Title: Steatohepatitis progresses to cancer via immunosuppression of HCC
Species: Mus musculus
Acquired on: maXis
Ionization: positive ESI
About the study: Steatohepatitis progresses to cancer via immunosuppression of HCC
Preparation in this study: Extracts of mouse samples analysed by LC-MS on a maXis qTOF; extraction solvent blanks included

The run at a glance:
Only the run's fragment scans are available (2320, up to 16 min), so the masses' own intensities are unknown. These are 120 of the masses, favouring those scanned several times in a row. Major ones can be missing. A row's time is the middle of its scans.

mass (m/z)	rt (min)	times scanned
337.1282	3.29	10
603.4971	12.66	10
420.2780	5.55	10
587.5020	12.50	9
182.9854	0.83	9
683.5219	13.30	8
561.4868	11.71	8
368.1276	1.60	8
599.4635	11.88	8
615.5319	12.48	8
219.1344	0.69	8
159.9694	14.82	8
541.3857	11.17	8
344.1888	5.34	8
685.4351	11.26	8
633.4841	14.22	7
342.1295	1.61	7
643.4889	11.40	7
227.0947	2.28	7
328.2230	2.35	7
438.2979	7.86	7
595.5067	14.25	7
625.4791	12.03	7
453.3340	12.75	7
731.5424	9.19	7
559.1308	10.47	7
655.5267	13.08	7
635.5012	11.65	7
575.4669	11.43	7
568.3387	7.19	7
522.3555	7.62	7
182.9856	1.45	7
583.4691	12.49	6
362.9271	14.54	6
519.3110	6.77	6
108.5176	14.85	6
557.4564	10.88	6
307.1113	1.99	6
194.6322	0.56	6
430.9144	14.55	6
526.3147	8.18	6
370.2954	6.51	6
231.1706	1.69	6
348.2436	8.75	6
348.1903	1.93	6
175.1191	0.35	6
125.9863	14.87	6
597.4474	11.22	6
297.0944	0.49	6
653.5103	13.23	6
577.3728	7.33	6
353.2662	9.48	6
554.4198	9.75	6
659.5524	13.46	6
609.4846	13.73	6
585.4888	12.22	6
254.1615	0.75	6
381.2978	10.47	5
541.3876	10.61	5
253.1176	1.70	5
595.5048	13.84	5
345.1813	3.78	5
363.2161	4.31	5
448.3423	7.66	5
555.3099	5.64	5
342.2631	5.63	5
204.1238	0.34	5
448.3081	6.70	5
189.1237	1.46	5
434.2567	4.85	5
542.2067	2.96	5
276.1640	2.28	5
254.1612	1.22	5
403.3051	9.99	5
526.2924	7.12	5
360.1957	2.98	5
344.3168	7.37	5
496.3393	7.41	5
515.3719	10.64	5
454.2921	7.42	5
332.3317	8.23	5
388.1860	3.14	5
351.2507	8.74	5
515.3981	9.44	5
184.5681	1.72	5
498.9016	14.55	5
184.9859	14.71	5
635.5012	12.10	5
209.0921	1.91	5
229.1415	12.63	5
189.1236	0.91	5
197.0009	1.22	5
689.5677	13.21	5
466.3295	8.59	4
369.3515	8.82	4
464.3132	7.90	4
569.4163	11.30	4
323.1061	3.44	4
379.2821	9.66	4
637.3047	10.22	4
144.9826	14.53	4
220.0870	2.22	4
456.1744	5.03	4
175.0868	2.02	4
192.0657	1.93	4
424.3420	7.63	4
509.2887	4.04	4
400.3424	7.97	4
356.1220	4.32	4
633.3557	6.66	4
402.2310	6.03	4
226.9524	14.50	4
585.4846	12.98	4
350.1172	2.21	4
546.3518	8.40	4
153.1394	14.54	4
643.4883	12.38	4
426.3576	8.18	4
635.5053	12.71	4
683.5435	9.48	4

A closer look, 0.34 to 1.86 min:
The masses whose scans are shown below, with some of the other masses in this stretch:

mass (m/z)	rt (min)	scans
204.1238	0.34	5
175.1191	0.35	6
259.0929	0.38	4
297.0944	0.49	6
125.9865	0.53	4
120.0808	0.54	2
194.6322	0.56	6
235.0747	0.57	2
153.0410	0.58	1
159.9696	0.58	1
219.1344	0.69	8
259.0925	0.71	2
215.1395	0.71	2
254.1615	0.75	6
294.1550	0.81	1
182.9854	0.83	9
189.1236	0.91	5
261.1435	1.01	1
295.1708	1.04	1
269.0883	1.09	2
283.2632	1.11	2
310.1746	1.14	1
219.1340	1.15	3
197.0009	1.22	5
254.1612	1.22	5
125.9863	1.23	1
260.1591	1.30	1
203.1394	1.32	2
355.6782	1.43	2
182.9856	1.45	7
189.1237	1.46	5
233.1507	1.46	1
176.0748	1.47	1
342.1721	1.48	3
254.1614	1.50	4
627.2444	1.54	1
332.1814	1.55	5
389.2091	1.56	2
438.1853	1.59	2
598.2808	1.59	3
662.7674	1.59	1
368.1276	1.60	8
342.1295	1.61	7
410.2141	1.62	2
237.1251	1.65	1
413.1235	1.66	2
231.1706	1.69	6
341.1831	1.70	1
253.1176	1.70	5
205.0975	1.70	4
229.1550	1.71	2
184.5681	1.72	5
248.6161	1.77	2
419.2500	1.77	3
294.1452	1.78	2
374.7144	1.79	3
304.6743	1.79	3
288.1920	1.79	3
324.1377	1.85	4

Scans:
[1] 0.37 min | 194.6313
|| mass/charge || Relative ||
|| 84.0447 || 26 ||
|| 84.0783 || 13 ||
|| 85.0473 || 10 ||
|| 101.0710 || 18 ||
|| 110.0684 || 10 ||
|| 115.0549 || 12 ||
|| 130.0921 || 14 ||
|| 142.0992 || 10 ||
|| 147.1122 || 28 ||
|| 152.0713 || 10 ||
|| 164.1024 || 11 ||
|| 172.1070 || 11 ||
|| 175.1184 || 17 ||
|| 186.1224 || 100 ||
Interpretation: Unknown.

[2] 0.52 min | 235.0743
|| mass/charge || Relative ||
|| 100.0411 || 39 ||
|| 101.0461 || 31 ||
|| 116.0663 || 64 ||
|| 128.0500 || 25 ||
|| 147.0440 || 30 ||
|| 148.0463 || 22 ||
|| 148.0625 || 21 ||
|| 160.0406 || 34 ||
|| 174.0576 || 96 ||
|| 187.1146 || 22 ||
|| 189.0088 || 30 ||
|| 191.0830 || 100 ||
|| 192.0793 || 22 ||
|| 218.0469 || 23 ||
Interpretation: Tentative formulas, best first: C8H15N2O4S+ 0.20. Neutral losses: NH3 to 218.0469, CO2 to 191.0830, C2H5NO2 to 160.0406. Small ions: 128.0500 C9H6N+.

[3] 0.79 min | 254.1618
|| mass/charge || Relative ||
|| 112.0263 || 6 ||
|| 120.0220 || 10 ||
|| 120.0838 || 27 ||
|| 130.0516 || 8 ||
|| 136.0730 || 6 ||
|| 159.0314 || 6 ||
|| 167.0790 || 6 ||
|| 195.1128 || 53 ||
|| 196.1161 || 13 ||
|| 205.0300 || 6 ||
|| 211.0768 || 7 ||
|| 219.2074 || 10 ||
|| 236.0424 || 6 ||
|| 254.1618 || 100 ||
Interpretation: Likely formula C11H19N5O2 ([M+H]+, ion C11H20N5O2+). This scan alone may not settle the call. (p = 0.70).
Peaks: 254.1618 = precursor; 195.1128 = C10H15N2O2+
Chance of each structure for C11H19N5O2 [M+H]+: Verpacamide A, NC(N)=NCCCC1NC(=O)C2CCCN2C1=O (0.24); something else (0.76)

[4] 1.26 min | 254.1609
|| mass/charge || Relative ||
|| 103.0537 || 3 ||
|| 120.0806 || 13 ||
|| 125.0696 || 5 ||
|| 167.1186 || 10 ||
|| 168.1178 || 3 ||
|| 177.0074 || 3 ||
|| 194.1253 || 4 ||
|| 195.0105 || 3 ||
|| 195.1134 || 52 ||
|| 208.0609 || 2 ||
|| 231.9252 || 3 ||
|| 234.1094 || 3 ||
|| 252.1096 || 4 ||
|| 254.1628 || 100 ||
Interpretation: Likely formula C11H19N5O2 ([M+H]+, ion C11H20N5O2+). This scan alone may not settle the call. (p = 0.70).
Peaks: 254.1628 = precursor; 195.1134 = C10H15N2O2+; 167.1186 = C9H15N2O+; 120.0806 = C8H10N+; 103.0537 = C8H7+
Chance of each structure for C11H19N5O2 [M+H]+: Verpacamide A, NC(N)=NCCCC1NC(=O)C2CCCN2C1=O (0.24); something else (0.76)

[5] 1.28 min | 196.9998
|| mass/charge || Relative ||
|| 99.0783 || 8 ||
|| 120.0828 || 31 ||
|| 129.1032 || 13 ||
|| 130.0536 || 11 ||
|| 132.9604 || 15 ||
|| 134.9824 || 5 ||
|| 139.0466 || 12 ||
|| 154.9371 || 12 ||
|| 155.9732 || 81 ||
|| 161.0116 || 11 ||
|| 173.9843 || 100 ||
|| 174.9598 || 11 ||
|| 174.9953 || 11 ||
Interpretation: Reads as inorganic or metal-containing ion. This scan alone may not settle the call. (p = 0.78)

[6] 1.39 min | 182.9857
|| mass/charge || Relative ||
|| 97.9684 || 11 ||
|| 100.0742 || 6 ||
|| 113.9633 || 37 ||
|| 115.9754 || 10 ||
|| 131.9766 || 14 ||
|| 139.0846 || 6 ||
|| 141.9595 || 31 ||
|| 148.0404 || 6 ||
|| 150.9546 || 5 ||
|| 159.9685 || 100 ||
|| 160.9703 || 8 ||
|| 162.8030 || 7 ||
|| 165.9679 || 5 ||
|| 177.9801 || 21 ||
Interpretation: Reads as inorganic or metal-containing ion. (p = 0.80)

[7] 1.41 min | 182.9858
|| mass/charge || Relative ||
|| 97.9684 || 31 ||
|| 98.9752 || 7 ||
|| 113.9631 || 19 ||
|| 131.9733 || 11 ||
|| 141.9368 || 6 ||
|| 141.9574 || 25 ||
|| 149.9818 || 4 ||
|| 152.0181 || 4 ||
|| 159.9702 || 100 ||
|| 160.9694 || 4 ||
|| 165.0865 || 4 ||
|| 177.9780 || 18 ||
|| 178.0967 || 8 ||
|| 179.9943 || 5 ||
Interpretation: Reads as inorganic or metal-containing ion. (p = 0.80)

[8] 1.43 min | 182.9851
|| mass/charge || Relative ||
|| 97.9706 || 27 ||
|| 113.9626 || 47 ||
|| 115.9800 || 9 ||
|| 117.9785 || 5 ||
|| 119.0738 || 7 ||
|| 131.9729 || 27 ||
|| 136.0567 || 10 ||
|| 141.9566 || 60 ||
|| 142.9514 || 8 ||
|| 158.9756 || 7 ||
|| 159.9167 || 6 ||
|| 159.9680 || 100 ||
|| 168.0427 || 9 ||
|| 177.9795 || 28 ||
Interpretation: Reads as inorganic or metal-containing ion. (p = 0.80)

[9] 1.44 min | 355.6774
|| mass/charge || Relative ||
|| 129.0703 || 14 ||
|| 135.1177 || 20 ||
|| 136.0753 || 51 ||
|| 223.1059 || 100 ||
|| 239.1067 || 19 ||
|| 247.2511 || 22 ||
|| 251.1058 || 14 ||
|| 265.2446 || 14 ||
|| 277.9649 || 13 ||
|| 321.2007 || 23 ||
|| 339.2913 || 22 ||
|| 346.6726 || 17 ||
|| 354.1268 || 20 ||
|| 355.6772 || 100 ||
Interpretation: Small ions: 135.1177 C10H15+, 129.0703 C10H9+.

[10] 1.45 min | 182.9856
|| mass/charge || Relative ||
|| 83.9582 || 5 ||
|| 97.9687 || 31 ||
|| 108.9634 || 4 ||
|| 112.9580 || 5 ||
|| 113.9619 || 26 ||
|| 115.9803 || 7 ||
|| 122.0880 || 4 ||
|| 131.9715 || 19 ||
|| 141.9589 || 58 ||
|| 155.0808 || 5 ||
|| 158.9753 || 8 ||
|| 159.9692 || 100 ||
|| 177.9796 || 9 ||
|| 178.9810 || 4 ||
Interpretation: Reads as inorganic or metal-containing ion. (p = 0.80)

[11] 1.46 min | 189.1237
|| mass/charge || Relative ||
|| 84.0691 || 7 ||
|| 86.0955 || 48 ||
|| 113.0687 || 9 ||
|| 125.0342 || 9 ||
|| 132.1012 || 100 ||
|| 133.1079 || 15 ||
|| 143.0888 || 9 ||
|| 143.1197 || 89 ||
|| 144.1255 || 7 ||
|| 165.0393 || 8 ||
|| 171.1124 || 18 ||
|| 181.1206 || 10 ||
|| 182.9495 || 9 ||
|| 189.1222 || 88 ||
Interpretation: Likely formula C8H16N2O3 ([M+H]+, ion C8H17N2O3+). (p = 0.93). Class: Carboxylic acids and derivatives. This scan alone may not settle the call.
Peaks: 189.1222 = precursor; 171.1124 = C8H15N2O2+; 132.1012 = C6H14NO2+; 86.0955 = C5H12N+
Chance of each structure for C8H16N2O3 [M+H]+: Gly-Ile, CCC(C)C(NC(=O)CN)C(=O)O (0.15); something else (0.85)

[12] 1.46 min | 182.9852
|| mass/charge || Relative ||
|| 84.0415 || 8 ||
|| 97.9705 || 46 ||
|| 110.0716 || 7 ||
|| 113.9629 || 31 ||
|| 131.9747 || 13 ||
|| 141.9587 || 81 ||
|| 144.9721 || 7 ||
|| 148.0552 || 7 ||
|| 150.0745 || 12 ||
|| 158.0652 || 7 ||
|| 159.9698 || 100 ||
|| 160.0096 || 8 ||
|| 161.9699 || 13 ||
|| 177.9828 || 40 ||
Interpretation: Reads as inorganic or metal-containing ion. (p = 0.80)

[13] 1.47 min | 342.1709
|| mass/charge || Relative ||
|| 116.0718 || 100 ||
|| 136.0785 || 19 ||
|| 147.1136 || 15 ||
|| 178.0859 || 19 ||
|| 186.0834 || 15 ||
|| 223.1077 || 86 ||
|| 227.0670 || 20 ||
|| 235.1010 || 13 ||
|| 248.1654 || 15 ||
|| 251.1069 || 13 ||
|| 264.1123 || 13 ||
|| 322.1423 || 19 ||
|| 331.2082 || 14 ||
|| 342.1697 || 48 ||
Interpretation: Best ion formula, uncertain: C20H24NO4+.

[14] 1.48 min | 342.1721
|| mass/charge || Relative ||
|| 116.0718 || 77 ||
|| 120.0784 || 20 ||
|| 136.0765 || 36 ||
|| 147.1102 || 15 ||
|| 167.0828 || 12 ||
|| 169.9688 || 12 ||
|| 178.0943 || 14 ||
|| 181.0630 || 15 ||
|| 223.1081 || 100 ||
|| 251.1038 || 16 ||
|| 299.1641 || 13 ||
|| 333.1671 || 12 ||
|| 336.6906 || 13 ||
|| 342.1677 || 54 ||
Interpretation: Neutral losses: HNCO to 299.1641. Small ions: 116.0718 C5H10NO2+.

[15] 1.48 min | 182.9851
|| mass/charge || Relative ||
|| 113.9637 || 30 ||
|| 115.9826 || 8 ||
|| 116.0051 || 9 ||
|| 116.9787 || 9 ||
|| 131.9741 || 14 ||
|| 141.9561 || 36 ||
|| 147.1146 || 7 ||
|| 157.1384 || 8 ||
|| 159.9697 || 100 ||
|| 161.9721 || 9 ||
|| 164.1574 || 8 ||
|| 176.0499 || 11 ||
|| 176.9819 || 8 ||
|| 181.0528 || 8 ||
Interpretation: Reads as inorganic or metal-containing ion. (p = 0.80)

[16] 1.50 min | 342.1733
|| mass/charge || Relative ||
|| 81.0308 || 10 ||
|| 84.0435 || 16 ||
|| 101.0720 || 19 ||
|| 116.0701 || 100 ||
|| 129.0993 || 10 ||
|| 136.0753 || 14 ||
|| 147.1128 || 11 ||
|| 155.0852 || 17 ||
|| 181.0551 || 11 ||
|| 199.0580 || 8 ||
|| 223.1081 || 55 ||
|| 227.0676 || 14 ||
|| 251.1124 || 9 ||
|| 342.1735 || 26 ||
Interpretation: Small ions: 116.0701 C5H10NO2+, 101.0720 C4H9N2O+.

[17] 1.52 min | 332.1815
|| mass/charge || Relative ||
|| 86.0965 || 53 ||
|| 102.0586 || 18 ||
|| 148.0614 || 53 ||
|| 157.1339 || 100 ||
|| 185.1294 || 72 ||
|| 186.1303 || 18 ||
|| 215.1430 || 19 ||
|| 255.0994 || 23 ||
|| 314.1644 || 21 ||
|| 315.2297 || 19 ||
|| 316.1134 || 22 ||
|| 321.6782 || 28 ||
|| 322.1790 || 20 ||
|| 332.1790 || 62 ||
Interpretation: Best ion formula, uncertain: C14H26N3O6+. (p = 0.58).
Peaks: 332.1790 = precursor; 255.0994 = C11H15N2O5+; 185.1294 = C9H17N2O2+; 157.1339 = C8H17N2O+; 148.0614 = C5H10NO4+; 86.0965 = C5H12N+

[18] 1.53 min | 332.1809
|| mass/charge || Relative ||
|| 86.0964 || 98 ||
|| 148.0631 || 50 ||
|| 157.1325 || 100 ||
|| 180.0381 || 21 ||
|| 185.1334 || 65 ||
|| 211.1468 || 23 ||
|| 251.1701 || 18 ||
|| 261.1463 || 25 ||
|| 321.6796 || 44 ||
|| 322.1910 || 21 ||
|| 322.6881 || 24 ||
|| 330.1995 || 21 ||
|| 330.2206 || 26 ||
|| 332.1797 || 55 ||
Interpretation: Composition C14H26N3O6+; not identified further. This scan alone may not settle the call.

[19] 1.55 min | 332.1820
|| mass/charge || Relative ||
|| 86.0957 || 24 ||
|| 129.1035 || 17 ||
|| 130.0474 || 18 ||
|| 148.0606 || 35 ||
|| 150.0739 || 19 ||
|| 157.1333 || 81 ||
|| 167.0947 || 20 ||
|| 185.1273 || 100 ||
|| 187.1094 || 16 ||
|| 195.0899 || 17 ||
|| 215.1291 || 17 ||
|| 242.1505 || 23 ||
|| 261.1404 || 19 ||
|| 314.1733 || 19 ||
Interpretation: Likely formula C14H25N3O6 ([M+H]+, ion C14H26N3O6+). This scan alone may not settle the call. (p = 0.88).
Peaks: 314.1733 = C14H24N3O5+; 242.1505 = C11H20N3O3+; 215.1291 = C11H19O4+; 187.1094 = C8H15N2O3+; 185.1273 = C9H17N2O2+; 157.1333 = C8H17N2O+; 148.0606 = C5H10NO4+; 129.1035 = C6H13N2O+; 86.0957 = C5H12N+

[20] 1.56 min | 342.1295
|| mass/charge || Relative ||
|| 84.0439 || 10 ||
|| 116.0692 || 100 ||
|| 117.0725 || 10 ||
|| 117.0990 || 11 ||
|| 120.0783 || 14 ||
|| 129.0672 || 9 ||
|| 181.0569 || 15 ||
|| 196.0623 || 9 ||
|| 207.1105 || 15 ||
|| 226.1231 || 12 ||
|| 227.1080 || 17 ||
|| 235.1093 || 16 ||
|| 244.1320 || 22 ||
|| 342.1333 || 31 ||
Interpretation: Likely formula C14H19N3O7 ([M+H]+, ion C14H20N3O7+). This scan alone may not settle the call. (p = 0.75).
Peaks: 342.1333 = precursor; 235.1093 = C12H15N2O3+; 129.0672 = C5H9N2O2+; 116.0692 = C5H10NO2+; 84.0439 = C4H6NO+

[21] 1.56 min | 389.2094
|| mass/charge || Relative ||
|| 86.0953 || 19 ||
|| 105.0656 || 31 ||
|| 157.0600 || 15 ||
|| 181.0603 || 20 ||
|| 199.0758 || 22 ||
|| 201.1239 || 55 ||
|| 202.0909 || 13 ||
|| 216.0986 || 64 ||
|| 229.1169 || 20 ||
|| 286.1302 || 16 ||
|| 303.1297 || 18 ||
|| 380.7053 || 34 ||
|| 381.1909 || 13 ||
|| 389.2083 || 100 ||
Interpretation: Small ions: 86.0953 C5H12N+. Possible markers: 86.0953 (leucine or isoleucine immonium).

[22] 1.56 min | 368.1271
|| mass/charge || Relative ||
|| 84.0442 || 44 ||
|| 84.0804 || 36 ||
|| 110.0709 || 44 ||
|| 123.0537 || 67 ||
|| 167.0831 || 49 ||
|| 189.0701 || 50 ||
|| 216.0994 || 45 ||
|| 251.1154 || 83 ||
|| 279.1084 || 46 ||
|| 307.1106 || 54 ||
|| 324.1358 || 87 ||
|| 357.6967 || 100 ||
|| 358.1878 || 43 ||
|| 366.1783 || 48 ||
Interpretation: Likely formula C16H21N3O5S ([M+H]+, ion C16H22N3O5S+). (p = 0.87). Class: Carboxylic acids and derivatives. This scan alone may not settle the call.
Peaks: 324.1358 = C15H22N3O3S+; 307.1106 = C15H19N2O3S+; 123.0537 = C6H7N2O+; 110.0709 = C5H8N3+; 84.0804 = C5H10N+; 84.0442 = C4H6NO+
Chance of each structure for C16H21N3O5S [M+H]+: CC1(C)SC(C(NC(=O)C(N)c2ccccc2)C(=O)O)NC1C(=O)O (0.30); CC(C)(S)C(NC=C(NC(=O)C(N)c1ccccc1)C(=O)O)C(=O)O (0.07); CC1(C)SC(C(NC(=O)C(N)c2ccccc2)C2OO2)NC1C(=O)O (0.03); something else (0.60)

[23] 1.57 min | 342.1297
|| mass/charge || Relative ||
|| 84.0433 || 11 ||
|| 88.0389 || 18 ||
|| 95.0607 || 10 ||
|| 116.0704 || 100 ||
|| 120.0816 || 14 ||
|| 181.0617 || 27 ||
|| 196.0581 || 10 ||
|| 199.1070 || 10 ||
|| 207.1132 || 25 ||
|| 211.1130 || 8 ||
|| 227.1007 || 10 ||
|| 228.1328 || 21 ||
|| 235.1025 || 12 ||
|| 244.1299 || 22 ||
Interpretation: Likely formula C14H19N3O7 ([M+H]+, ion C14H20N3O7+). This scan alone may not settle the call. (p = 0.71).
Peaks: 244.1299 = C10H18N3O4+; 228.1328 = C10H18N3O3+; 227.1007 = C10H15N2O4+; 207.1132 = C11H15N2O2+; 199.1070 = C9H15N2O3+; 181.0617 = C8H9N2O3+; 120.0816 = C8H10N+; 116.0704 = C5H10NO2+; 95.0607 = C5H7N2+; 88.0389 = C3H6NO2+; 84.0433 = C4H6NO+

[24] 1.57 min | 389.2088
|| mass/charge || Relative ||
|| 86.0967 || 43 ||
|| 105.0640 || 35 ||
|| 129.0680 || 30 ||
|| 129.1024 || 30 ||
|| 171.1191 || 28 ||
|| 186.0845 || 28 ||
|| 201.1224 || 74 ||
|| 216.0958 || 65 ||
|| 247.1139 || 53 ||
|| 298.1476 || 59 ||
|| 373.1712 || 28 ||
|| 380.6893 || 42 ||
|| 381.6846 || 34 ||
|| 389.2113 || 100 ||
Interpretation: Neutral losses: C3H9NO2 to 298.1476. Small ions: 105.0640 C3H9N2O2+, 86.0967 C5H12N+. Possible markers: 86.0967 (leucine or isoleucine immonium).

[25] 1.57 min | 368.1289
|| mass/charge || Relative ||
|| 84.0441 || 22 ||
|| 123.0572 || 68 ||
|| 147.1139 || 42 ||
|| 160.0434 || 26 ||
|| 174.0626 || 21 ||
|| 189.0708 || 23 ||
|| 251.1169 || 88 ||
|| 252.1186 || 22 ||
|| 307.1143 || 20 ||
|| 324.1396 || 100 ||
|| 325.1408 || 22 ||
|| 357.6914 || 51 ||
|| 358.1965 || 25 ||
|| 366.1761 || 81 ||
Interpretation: Likely formula C16H21N3O5S ([M+H]+, ion C16H22N3O5S+). (p = 0.87). Class: Carboxylic acids and derivatives. This scan alone may not settle the call.
Peaks: 324.1396 = C15H22N3O3S+; 160.0434 = C6H10NO2S+; 147.1139 = C6H15N2O2+; 123.0572 = C3H11N2OS+; 84.0441 = C4H6NO+
Chance of each structure for C16H21N3O5S [M+H]+: CC1(C)SC(C(NC(=O)C(N)c2ccccc2)C(=O)O)NC1C(=O)O (0.30); CC(C)(S)C(NC=C(NC(=O)C(N)c1ccccc1)C(=O)O)C(=O)O (0.07); CC1(C)SC(C(NC(=O)C(N)c2ccccc2)C2OO2)NC1C(=O)O (0.03); something else (0.60)

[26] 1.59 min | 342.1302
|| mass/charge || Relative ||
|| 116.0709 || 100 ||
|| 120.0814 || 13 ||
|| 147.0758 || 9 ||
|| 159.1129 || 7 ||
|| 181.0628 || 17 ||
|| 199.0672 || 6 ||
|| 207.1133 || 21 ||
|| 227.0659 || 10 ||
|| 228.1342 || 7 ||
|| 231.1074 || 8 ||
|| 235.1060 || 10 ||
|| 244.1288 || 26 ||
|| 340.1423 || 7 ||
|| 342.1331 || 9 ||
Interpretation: Likely formula C14H19N3O7 ([M+H]+, ion C14H20N3O7+). This scan alone may not settle the call. (p = 0.71).
Peaks: 342.1331 = precursor; 244.1288 = C10H18N3O4+; 235.1060 = C12H15N2O3+; 228.1342 = C10H18N3O3+; 227.0659 = C9H11N2O5+; 207.1133 = C11H15N2O2+; 159.1129 = C7H15N2O2+; 147.0758 = C5H11N2O3+; 120.0814 = C8H10N+; 116.0709 = C5H10NO2+

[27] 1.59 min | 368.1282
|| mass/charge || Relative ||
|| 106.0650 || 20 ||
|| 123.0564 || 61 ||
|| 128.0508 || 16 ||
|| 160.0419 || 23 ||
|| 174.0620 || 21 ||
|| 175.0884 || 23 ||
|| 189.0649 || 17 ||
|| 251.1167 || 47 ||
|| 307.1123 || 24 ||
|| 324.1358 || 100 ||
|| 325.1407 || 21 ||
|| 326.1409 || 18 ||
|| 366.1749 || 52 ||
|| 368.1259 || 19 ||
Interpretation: [M+H]+ of C16H21N3O5S; a weak lead is CC1(C)SC(C(NC(=O)C(N)c2ccccc2)C(=O)O)NC1C(=O)O or something close to it. (p = 0.50). Class: Carboxylic acids and derivatives.
Peaks: 368.1259 = precursor; 324.1358 = C15H22N3O3S+; 307.1123 = C15H19N2O3S+; 189.0649 = C10H9N2O2+; 175.0884 = C7H15N2OS+; 160.0419 = C6H10NO2S+; 128.0508 = C9H6N+; 123.0564 = C6H7N2O+; 106.0650 = C7H8N+
Chance of each structure for C16H21N3O5S [M+H]+: CC1(C)SC(C(NC(=O)C(N)c2ccccc2)C(=O)O)NC1C(=O)O (0.37); CC(C)(S)C(NC=C(NC(=O)C(N)c1ccccc1)C(=O)O)C(=O)O (0.09); CC1(C)SC(C(NC(=O)C(N)c2ccccc2)C2OO2)NC1C(=O)O (0.04); something else (0.50)

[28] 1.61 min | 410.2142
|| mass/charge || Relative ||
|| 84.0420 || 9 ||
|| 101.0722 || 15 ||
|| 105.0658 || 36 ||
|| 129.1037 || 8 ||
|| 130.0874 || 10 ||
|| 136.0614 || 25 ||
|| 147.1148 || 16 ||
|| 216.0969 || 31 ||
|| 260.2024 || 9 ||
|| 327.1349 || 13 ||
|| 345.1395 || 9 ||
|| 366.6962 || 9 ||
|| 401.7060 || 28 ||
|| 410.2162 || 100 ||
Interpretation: Small ions: 130.0874 C6H12NO2+, 129.1037 C6H13N2O+, 101.0722 C4H9N2O+.

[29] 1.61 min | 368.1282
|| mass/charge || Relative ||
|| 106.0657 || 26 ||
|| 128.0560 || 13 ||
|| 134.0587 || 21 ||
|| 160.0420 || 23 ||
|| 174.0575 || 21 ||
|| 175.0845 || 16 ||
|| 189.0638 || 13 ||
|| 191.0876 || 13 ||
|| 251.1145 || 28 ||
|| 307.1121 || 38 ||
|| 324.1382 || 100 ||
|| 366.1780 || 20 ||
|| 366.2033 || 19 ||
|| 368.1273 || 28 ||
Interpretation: Likely formula C16H21N3O5S ([M+H]+, ion C16H22N3O5S+). (p = 0.88). Class: Carboxylic acids and derivatives.
Peaks: 368.1273 = precursor; 324.1382 = C15H22N3O3S+; 307.1121 = C15H19N2O3S+; 191.0876 = C12H15S+; 174.0575 = C7H12NO2S+; 160.0420 = C6H10NO2S+; 134.0587 = C8H8NO+; 106.0657 = C7H8N+
Chance of each structure for C16H21N3O5S [M+H]+: CC1(C)SC(C(NC(=O)C(N)c2ccccc2)C(=O)O)NC1C(=O)O (0.37); CC(C)(S)C(NC=C(NC(=O)C(N)c1ccccc1)C(=O)O)C(=O)O (0.09); CC1(C)SC(C(NC(=O)C(N)c2ccccc2)C2OO2)NC1C(=O)O (0.04); something else (0.50)

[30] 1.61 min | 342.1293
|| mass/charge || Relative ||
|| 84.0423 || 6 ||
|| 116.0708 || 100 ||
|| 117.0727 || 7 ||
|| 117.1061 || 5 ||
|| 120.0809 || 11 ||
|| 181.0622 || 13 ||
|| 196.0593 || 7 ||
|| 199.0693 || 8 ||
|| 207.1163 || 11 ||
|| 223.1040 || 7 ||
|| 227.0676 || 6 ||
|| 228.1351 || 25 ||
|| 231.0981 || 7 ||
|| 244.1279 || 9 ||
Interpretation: Best ion formula, uncertain: C14H20N3O7+. (p = 0.53).
Peaks: 244.1279 = C10H18N3O4+; 231.0981 = C9H15N2O5+; 228.1351 = C10H18N3O3+; 227.0676 = C9H11N2O5+; 199.0693 = C8H11N2O4+; 196.0593 = C9H10NO4+; 181.0622 = C8H9N2O3+; 120.0809 = C8H10N+; 116.0708 = C5H10NO2+
Chance of each structure: Glu-Asp-Pro, NC(CCC(=O)O)C(=O)NC(CC(=O)O)C(=O)N1CCCC1C(=O)O as [M+H-H2O]+ (0.09); O=C(O)CC(NC(=O)C1CCC(=O)N1)C(=O)N1CCCC1C(=O)O as [M+H]+ (in silico) (0.03); something else (0.88)

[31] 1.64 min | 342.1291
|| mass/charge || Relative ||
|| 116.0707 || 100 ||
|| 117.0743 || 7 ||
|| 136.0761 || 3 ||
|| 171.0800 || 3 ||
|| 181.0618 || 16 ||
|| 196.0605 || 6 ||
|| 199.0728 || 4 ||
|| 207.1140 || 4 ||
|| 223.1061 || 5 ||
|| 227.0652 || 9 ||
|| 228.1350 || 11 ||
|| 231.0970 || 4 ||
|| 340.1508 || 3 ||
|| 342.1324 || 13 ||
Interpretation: Best ion formula, uncertain: C14H20N3O7+. (p = 0.53).
Peaks: 342.1324 = precursor; 228.1350 = C10H18N3O3+; 227.0652 = C9H11N2O5+; 223.1061 = C11H15N2O3+; 207.1140 = C11H15N2O2+; 196.0605 = C9H10NO4+; 181.0618 = C8H9N2O3+; 116.0707 = C5H10NO2+
Chance of each structure: Glu-Asp-Pro, NC(CCC(=O)O)C(=O)NC(CC(=O)O)C(=O)N1CCCC1C(=O)O as [M+H-H2O]+ (0.09); O=C(O)CC(NC(=O)C1CCC(=O)N1)C(=O)N1CCCC1C(=O)O as [M+H]+ (in silico) (0.03); something else (0.88)

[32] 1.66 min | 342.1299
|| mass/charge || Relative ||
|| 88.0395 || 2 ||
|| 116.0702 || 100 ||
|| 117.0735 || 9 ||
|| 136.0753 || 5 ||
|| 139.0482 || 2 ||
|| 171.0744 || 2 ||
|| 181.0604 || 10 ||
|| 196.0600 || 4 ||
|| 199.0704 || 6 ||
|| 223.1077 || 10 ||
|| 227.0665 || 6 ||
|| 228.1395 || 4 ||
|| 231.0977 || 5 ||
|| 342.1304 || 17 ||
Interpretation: Best ion formula, uncertain: C14H20N3O7+. (p = 0.53).
Peaks: 342.1304 = precursor; 231.0977 = C9H15N2O5+; 227.0665 = C9H11N2O5+; 223.1077 = C11H15N2O3+; 199.0704 = C8H11N2O4+; 196.0600 = C9H10NO4+; 181.0604 = C8H9N2O3+; 136.0753 = C8H10NO+; 116.0702 = C5H10NO2+
Chance of each structure: Glu-Asp-Pro, NC(CCC(=O)O)C(=O)NC(CC(=O)O)C(=O)N1CCCC1C(=O)O as [M+H-H2O]+ (0.09); O=C(O)CC(NC(=O)C1CCC(=O)N1)C(=O)N1CCCC1C(=O)O as [M+H]+ (in silico) (0.03); something else (0.88)

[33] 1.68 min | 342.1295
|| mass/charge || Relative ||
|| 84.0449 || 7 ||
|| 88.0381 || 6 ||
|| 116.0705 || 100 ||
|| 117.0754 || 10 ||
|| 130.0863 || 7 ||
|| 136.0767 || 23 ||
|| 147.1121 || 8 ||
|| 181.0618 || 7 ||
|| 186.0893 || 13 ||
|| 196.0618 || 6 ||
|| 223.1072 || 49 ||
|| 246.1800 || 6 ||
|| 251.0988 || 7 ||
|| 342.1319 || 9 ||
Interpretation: Likely formula C14H19N3O7 ([M+H]+, ion C14H20N3O7+). This scan alone may not settle the call. (p = 0.85).
Peaks: 342.1319 = precursor; 223.1072 = C11H15N2O3+; 196.0618 = C9H10NO4+; 181.0618 = C8H9N2O3+; 147.1121 = C6H15N2O2+; 136.0767 = C8H10NO+; 130.0863 = C6H12NO2+; 116.0705 = C5H10NO2+; 88.0381 = C3H6NO2+; 84.0449 = C4H6NO+
Chance of each structure: O=C(O)CC(NC(=O)C1CCC(=O)N1)C(=O)N1CCCC1C(=O)O as [M+H]+ (in silico) (0.13); Glu-Asp-Pro, NC(CCC(=O)O)C(=O)NC(CC(=O)O)C(=O)N1CCCC1C(=O)O as [M+H-H2O]+ (0.04); something else (0.83)

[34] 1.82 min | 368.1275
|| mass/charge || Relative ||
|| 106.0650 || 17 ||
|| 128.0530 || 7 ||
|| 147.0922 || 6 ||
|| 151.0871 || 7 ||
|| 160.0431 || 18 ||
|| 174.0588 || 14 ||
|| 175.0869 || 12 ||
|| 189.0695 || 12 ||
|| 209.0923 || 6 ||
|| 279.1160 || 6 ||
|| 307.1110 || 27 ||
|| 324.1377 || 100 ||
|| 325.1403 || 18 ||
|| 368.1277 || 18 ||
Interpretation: [M+H]+ of C16H21N3O5S; a weak lead is CC1(C)SC(C(NC(=O)C(N)c2ccccc2)C(=O)O)NC1C(=O)O or something close to it. (p = 0.51). Class: Carboxylic acids and derivatives.
Peaks: 368.1277 = precursor; 324.1377 = C15H22N3O3S+; 307.1110 = C15H19N2O3S+; 279.1160 = C14H19N2O2S+; 209.0923 = C10H13N2O3+; 175.0869 = C10H11N2O+; 174.0588 = C7H12NO2S+; 160.0431 = C6H10NO2S+; 151.0871 = C8H11N2O+; 147.0922 = C9H11N2+; 128.0530 = C6H10NS+; 106.0650 = C7H8N+

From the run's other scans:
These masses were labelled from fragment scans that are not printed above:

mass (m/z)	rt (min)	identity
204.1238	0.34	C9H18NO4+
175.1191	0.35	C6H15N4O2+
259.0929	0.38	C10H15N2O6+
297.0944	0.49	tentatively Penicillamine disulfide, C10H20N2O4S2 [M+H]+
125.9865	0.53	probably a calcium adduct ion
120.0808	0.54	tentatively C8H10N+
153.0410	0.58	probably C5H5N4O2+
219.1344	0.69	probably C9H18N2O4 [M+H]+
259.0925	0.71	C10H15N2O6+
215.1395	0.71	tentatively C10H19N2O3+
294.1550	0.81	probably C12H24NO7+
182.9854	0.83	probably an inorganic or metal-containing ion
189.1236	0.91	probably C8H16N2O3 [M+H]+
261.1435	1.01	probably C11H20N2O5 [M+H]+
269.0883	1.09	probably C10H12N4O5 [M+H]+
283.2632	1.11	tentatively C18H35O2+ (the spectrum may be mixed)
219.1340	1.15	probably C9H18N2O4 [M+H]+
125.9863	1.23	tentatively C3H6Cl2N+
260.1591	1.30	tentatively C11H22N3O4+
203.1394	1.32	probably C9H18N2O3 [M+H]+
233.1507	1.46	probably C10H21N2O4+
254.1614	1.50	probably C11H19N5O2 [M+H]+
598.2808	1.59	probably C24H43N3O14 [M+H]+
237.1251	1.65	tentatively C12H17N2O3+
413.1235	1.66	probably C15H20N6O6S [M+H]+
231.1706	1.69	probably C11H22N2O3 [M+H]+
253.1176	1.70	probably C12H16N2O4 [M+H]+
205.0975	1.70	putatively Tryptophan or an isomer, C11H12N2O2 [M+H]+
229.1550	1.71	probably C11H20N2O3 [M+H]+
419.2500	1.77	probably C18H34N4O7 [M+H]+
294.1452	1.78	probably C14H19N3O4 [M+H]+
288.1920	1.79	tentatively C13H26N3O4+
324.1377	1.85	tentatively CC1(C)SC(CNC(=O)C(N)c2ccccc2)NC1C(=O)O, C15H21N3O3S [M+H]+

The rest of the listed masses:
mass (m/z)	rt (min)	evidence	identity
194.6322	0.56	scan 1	unknown
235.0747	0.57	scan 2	unknown
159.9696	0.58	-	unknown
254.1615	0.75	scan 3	probably C11H19N5O2 [M+H]+
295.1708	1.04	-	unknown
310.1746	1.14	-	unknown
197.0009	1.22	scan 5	probably an inorganic or metal-containing ion
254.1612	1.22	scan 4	probably C11H19N5O2 [M+H]+
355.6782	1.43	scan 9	unknown
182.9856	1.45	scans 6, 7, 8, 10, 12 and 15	probably an inorganic or metal-containing ion
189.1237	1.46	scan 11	probably C8H16N2O3 [M+H]+
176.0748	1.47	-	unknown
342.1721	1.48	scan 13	tentatively C20H24NO4+
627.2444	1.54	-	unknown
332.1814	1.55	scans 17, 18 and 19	probably C14H25N3O6 [M+H]+
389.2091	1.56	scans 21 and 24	unknown
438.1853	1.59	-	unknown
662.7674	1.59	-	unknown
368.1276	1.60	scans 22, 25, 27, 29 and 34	tentatively CC1(C)SC(C(NC(=O)C(N)c2ccccc2)C(=O)O)NC1C(=O)O or an isomer, C16H21N3O5S [M+H]+
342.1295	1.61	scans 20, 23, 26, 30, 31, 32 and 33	probably C14H19N3O7 [M+H]+
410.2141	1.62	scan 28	unknown
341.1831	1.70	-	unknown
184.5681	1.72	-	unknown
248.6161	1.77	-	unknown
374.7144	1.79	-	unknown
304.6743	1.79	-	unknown